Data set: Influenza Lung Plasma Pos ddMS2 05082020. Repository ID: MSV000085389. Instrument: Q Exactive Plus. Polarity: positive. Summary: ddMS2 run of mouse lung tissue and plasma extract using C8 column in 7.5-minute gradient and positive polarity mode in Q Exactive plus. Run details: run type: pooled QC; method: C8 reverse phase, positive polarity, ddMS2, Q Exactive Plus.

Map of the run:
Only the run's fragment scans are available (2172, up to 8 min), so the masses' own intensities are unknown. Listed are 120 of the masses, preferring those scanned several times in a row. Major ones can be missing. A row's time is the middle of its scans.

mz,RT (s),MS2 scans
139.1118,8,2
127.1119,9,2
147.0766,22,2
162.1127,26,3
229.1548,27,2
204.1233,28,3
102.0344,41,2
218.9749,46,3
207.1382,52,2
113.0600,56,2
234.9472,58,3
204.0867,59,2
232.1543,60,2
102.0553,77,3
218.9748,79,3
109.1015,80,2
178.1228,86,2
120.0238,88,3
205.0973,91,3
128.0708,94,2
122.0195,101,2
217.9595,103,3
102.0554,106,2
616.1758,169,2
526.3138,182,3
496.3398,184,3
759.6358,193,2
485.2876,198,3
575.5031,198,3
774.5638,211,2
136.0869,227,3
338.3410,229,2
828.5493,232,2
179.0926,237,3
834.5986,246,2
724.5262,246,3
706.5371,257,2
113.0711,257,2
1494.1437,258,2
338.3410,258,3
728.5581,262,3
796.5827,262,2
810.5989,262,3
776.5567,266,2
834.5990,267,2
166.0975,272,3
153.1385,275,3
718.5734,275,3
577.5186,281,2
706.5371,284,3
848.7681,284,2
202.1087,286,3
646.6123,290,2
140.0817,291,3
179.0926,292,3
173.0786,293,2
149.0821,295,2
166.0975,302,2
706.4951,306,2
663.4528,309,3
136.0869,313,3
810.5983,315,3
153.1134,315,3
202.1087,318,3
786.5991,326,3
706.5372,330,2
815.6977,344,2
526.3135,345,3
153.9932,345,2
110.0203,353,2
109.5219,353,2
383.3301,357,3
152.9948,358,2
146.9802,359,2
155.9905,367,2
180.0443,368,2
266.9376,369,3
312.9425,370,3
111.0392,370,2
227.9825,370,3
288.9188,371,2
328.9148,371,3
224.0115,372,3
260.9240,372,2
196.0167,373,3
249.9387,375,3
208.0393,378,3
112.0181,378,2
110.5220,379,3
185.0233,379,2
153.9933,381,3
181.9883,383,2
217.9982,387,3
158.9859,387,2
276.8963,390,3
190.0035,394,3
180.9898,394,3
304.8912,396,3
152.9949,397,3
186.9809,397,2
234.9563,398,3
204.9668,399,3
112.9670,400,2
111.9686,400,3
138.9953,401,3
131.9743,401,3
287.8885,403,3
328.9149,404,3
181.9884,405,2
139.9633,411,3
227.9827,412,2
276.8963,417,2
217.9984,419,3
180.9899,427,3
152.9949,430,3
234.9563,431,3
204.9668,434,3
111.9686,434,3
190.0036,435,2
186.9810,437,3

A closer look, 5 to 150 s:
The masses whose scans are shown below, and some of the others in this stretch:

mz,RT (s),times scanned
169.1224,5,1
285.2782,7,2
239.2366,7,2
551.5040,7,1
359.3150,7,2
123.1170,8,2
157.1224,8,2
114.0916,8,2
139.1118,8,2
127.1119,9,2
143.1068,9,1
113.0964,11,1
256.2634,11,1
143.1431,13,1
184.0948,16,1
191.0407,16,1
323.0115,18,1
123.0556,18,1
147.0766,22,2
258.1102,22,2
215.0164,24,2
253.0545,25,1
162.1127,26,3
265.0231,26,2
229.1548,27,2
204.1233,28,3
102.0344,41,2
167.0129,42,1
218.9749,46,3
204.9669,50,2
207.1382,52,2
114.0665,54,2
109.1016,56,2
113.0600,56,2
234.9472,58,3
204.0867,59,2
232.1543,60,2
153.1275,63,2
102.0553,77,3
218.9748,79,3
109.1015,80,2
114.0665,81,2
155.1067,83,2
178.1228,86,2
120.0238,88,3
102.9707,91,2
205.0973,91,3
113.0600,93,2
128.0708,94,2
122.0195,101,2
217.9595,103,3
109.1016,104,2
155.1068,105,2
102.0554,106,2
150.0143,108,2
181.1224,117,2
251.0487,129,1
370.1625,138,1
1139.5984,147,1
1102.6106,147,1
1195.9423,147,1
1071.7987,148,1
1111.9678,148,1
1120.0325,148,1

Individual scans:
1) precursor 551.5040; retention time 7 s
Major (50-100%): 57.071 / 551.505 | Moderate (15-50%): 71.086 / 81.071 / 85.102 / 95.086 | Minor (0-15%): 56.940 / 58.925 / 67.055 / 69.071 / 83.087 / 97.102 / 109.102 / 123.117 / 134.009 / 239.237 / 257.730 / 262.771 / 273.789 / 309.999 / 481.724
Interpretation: Tentative composition C35H67O4+.
Peaks:
- 57.071 C4H9+
- 67.055 C5H7+
- 69.071 C5H9+
- 71.086 C5H11+
- 81.071 C6H9+
- 83.087 C6H11+
- 85.102 C6H13+
- 95.086 C7H11+
- 97.102 C7H13+
- 109.102 C8H13+
- 123.117 C9H15+
- 239.237 C16H31O+
- 551.505 precursor

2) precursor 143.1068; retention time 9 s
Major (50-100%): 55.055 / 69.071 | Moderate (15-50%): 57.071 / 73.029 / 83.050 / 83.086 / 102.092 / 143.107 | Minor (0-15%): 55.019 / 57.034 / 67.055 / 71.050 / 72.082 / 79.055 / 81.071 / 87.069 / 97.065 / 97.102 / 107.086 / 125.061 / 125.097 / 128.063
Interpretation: C8H15O2+; most likely C8H14O2 as [M+H]+. No structure assigned. Confidence 0.74. Class: Lactones.
Chance of each structure for C8H14O2 [M+H]+:
- gamma-Octanolactone, CCCCC1CCC(=O)O1 (0.21)
- CCCC1CCCC(=O)O1 (0.15)
- 5-butan-2-yloxolan-2-one, CCC(C)C1CCC(=O)O1 (0.03)
- none of these (0.61)
Peaks:
- 55.019 C3H3O+
- 55.055 C4H7+
- 57.034 C3H5O+
- 57.071 C4H9+
- 67.055 C5H7+
- 69.071 C5H9+
- 71.050 C4H7O+
- 73.029 C3H5O2+
- 79.055 C6H7+
- 81.071 C6H9+
- 83.050 C5H7O+
- 83.086 C6H11+
- 97.065 C6H9O+
- 97.102 C7H13+
- 107.086 C8H11+
- 125.097 C8H13O+
- 143.107 precursor

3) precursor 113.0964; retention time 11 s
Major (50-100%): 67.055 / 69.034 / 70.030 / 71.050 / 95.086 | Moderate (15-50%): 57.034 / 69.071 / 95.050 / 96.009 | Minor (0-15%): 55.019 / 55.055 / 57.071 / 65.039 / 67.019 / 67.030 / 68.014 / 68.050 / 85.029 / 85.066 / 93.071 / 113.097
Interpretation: C7H13O+; most likely C7H12O as [M+H]+. No structure assigned. Confidence 0.87. Class: Organooxygen compounds.
Chance of each structure for C7H12O [M+H]+:
- 4-Heptenal, CCC=CCCC=O (0.26)
- 2-methylcyclohexanone, CC1CCCCC1=O (0.07)
- 1-Hepten-3-one, C=CC(=O)CCCC (0.05)
- 1,6-Heptadien-4-ol, C=CCC(O)CC=C (0.03)
- none of these (0.59)
Peaks:
- 55.019 C3H3O+
- 55.055 C4H7+
- 57.034 C3H5O+
- 57.071 C4H9+
- 65.039 C5H5+
- 67.055 C5H7+
- 69.034 C4H5O+
- 69.071 C5H9+
- 71.050 C4H7O+
- 85.066 C5H9O+
- 95.086 C7H11+
- 113.097 precursor

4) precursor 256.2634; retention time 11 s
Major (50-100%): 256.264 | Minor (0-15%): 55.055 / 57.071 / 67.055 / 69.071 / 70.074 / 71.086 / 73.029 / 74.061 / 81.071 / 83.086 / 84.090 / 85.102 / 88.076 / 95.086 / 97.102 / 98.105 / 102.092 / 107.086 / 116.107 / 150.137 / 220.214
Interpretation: [M+H]+ of C16H33NO; a weak lead is Palmitamide, CCCCCCCCCCCCCCCC(N)=O or something close to it. Confidence 0.57.
Peaks:
- 55.055 C4H7+
- 57.071 C4H9+
- 67.055 C5H7+
- 69.071 C5H9+
- 71.086 C5H11+
- 74.061 C3H8NO+
- 81.071 C6H9+
- 83.086 C6H11+
- 85.102 C6H13+
- 88.076 C4H10NO+
- 95.086 C7H11+
- 97.102 C7H13+
- 102.092 C5H12NO+
- 107.086 C8H11+
- 116.107 C6H14NO+
- 256.264 precursor

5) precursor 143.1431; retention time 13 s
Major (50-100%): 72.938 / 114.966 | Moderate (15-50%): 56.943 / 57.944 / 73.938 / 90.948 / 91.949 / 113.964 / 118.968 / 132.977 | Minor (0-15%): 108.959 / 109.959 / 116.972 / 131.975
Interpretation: Likely inorganic or metal-containing ion. Confidence 0.80.

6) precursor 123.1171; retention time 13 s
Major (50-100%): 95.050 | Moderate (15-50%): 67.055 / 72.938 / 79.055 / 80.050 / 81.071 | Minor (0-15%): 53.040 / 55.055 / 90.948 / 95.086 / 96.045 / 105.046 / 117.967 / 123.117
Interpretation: Tentative composition C9H15+.

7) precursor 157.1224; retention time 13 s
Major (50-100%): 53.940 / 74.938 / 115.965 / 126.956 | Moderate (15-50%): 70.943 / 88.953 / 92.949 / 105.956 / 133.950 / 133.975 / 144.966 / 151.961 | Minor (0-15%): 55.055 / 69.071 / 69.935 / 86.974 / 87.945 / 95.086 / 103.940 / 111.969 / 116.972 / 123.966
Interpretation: Tentative composition C9H17O2+. Much of the strong signal is not assigned to this ion.

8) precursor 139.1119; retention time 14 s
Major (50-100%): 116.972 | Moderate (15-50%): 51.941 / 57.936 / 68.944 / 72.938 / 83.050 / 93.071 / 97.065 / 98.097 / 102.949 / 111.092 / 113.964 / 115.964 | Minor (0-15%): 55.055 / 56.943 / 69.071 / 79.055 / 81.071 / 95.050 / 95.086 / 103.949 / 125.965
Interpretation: Tentative composition C9H15O+. Much of the strong signal is not assigned to this ion.

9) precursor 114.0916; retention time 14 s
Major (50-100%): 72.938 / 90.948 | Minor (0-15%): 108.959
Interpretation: Tentative composition C6H12NO+. Much of the strong signal is not assigned to this ion.

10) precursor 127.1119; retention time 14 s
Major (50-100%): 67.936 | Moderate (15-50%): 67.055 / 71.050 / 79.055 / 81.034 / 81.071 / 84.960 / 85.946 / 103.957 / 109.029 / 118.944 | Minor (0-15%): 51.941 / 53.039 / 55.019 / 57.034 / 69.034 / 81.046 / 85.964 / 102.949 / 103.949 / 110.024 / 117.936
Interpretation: Tentative composition C8H15O+.

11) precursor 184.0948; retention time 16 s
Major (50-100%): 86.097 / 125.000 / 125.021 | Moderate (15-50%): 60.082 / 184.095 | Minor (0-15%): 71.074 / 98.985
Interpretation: Composition C7H15NNaO3+; not identified further. A better scan would help confirm this. Confidence 0.91.
Chance of each structure for C7H16NO3 [M+Na]+:
- Carnitine, C[N+](C)(C)CC(O)CC(=O)O (0.20)
- none of these (0.80)
Peaks:
- 60.082 C3H10N+
- 86.097 C5H12N+
- 125.021 C4H6NaO3+
- 184.095 precursor

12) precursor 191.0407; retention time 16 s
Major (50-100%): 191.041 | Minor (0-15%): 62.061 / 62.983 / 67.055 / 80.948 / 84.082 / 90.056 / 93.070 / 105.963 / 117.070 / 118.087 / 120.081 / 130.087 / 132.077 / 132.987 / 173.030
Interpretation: Losses from the precursor: H2O to 173.030.

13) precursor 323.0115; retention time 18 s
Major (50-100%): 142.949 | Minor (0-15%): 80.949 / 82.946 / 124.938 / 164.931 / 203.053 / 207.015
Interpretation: Likely inorganic or metal-containing ion. Confidence 0.80.

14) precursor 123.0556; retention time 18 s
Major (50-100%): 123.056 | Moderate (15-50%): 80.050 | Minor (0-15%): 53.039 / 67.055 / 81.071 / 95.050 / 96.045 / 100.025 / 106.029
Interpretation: [M+H]+ of C6H6N2O; a weak lead is Nicotinamide, NC(=O)c1cccnc1 or something close to it. Confidence 0.67. Class: Pyridines and derivatives.
Chance of each structure for C6H6N2O [M+H]+:
- Nicotinamide, NC(=O)c1cccnc1 (0.48)
- none of these (0.52)
Peaks:
- 53.039 C4H5+
- 67.055 C5H7+
- 80.050 C5H6N+
- 96.045 C5H6NO+
- 106.029 C6H4NO+
- 123.056 precursor

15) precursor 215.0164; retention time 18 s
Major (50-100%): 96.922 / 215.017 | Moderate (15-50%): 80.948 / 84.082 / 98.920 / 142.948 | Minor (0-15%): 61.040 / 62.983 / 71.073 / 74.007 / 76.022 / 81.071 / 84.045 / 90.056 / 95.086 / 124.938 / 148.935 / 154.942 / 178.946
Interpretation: Unassigned.

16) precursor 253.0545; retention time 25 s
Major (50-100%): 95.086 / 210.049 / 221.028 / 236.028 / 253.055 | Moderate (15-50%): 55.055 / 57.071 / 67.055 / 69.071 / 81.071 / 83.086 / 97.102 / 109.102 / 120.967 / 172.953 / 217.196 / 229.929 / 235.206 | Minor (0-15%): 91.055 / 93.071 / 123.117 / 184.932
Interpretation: C7H10N4NaO5+; most likely C7H10N4O5 as [M+Na]+. No structure assigned. This ion alone may not settle the call. Confidence 0.90.
Peaks:
- 55.055 C4H7+
- 57.071 C4H9+
- 67.055 C5H7+
- 69.071 C5H9+
- 210.049 C6H9N3NaO4+
- 221.028 C6H6N4NaO4+
- 236.028 C7H7N3NaO5+
- 253.055 precursor

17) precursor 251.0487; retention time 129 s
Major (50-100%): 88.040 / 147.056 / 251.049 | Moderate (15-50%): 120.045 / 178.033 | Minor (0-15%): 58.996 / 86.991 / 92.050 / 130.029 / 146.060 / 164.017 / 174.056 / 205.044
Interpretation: C11H11N2O3S+; most likely C11H10N2O3S as [M+H]+. No structure assigned. Confidence 0.97.
Chance of each structure for C11H10N2O3S [M+H]+:
- O=C(O)C1CSC2(N1)C(=O)Nc1ccccc12 (0.26)
- O=C(O)C1CSC2Nc3ccccc3C(=O)N21 (in silico) (0.09)
- none of these (0.65)
Peaks:
- 58.996 C2H3S+
- 86.991 C3H3OS+
- 88.040 C3H6NO2+
- 92.050 C6H6N+
- 120.045 C7H6NO+
- 146.060 C9H8NO+
- 147.056 C8H7N2O+
- 164.017 C8H6NOS+
- 174.056 C10H8NO2+
- 178.033 C9H8NOS+
- 205.044 C10H9N2OS+
- 251.049 precursor

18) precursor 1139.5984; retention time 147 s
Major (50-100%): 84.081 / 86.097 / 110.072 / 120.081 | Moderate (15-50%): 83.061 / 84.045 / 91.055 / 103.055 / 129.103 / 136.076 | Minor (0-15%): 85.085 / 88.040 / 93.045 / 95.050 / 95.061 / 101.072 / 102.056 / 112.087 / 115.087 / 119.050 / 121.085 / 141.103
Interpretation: Small ions: 120.081 C8H10N+, 115.087 C5H11N2O+, 112.087 C5H10N3+, 110.072 C5H8N3+, 103.055 C8H7+, 102.056 C4H8NO2+, 101.072 C4H9N2O+, 93.045 C5H5N2+, 91.055 C7H7+, 88.040 C3H6NO2+, 86.097 C5H12N+, 84.081 C5H10N+, 84.045 C4H6NO+, 83.061 C4H7N2+.

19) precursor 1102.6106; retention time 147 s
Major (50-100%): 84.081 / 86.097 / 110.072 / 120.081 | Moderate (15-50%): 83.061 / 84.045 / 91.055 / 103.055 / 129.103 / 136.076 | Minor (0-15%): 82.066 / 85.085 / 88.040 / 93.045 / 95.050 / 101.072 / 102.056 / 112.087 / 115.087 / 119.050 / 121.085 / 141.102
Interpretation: Small ions: 120.081 C8H10N+, 115.087 C5H11N2O+, 110.072 C5H8N3+, 103.055 C8H7+, 102.056 C4H8NO2+, 101.072 C4H9N2O+, 93.045 C5H5N2+, 91.055 C7H7+, 86.097 C5H12N+, 84.081 C5H10N+, 84.045 C4H6NO+, 83.061 C4H7N2+.

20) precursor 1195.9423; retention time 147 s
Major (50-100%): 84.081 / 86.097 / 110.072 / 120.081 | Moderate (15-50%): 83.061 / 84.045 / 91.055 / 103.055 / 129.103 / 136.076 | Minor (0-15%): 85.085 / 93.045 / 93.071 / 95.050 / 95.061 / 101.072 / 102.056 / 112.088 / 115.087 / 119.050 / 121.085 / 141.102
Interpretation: Small ions: 120.081 C8H10N+, 115.087 C5H11N2O+, 112.088 C5H10N3+, 110.072 C5H8N3+, 103.055 C8H7+, 102.056 C4H8NO2+, 101.072 C4H9N2O+, 95.061 C5H7N2+, 95.050 C6H7O+, 93.045 C5H5N2+, 91.055 C7H7+, 86.097 C5H12N+, 84.081 C5H10N+, 84.045 C4H6NO+, 83.061 C4H7N2+.

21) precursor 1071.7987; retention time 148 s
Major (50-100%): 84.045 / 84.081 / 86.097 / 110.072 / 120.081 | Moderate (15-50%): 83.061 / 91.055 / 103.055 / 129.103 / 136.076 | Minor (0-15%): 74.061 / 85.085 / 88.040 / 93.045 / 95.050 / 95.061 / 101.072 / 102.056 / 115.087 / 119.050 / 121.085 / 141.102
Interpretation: Small ions: 120.081 C8H10N+, 115.087 C5H11N2O+, 110.072 C5H8N3+, 103.055 C8H7+, 102.056 C4H8NO2+, 101.072 C4H9N2O+, 95.061 C5H7N2+, 95.050 C6H7O+, 93.045 C5H5N2+, 91.055 C7H7+, 88.040 C3H6NO2+, 86.097 C5H12N+, 84.081 C5H10N+, 84.045 C4H6NO+, 83.061 C4H7N2+, 74.061 C3H8NO+.

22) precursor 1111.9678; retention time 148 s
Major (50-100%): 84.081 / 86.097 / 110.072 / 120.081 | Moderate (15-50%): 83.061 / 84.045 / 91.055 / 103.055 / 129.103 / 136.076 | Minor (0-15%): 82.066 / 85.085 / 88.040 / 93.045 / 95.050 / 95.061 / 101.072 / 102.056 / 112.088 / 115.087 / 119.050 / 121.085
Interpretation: Small ions: 120.081 C8H10N+, 115.087 C5H11N2O+, 110.072 C5H8N3+, 103.055 C8H7+, 102.056 C4H8NO2+, 101.072 C4H9N2O+, 93.045 C5H5N2+, 91.055 C7H7+, 88.040 C3H6NO2+, 86.097 C5H12N+, 84.081 C5H10N+, 84.045 C4H6NO+, 83.061 C4H7N2+, 82.066 C5H8N+.

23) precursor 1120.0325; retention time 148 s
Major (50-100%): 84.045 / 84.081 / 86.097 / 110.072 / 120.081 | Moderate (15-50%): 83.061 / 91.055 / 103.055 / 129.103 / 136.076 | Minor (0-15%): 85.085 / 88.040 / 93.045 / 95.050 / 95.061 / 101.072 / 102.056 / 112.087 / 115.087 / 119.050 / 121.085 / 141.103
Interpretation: Small ions: 136.076 C8H10NO+, 120.081 C8H10N+, 115.087 C5H11N2O+, 110.072 C5H8N3+, 103.055 C8H7+, 102.056 C4H8NO2+, 101.072 C4H9N2O+, 93.045 C5H5N2+, 91.055 C7H7+, 88.040 C3H6NO2+, 86.097 C5H12N+, 84.081 C5H10N+, 84.045 C4H6NO+, 83.061 C4H7N2+.

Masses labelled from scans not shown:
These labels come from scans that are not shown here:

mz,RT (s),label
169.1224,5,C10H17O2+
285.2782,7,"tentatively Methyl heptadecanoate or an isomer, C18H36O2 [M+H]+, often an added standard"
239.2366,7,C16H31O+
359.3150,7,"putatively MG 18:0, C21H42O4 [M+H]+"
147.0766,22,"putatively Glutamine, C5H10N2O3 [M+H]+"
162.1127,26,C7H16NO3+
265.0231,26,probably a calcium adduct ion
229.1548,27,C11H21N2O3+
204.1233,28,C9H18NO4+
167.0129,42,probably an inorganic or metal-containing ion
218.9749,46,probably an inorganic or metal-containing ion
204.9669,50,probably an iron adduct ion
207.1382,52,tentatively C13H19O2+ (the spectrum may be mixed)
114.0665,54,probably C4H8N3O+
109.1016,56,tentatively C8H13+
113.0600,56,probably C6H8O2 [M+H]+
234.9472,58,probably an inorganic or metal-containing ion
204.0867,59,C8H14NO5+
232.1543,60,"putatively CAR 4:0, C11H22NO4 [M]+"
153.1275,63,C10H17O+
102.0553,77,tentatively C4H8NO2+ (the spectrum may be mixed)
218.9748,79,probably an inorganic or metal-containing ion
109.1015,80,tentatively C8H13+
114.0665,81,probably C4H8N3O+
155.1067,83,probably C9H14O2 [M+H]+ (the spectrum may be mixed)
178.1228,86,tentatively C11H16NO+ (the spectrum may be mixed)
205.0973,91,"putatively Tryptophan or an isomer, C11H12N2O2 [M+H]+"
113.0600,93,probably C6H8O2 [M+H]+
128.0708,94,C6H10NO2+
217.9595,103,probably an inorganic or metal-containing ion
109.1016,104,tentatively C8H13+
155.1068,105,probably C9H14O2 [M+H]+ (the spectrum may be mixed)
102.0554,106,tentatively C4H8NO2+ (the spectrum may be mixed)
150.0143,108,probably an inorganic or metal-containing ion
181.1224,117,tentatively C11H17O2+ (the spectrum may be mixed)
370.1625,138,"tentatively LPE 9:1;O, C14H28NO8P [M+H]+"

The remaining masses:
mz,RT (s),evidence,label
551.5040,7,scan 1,tentatively C35H67O4+
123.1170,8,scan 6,tentatively C9H15+
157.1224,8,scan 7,tentatively C9H17O2+ (the spectrum may be mixed)
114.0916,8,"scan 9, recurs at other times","tentatively C6H12NO+ (the spectrum may be mixed) (perhaps background, or a peak's tail)"
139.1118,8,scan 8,tentatively C9H15O+ (the spectrum may be mixed)
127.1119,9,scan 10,tentatively C8H15O+
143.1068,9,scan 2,probably C8H14O2 [M+H]+
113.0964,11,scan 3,probably C7H12O [M+H]+
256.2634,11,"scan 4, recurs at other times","tentatively Palmitamide or an isomer, C16H33NO [M+H]+, usually a lab contaminant (perhaps background, or a peak's tail)"
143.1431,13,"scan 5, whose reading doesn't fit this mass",unassigned
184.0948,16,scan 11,probably C7H15NNaO3+
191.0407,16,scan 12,unassigned
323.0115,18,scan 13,probably an inorganic or metal-containing ion
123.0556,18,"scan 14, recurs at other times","tentatively Nicotinamide or an isomer, C6H6N2O [M+H]+ (perhaps background, or a peak's tail)"
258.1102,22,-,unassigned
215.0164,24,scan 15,unassigned
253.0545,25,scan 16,probably C7H10N4O5 [M+Na]+
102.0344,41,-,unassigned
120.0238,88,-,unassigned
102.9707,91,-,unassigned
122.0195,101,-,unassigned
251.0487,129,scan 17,probably C11H10N2O3S [M+H]+
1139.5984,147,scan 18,unassigned
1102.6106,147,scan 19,unassigned
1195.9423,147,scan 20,unassigned
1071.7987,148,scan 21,unassigned
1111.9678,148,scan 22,unassigned
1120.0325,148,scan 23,unassigned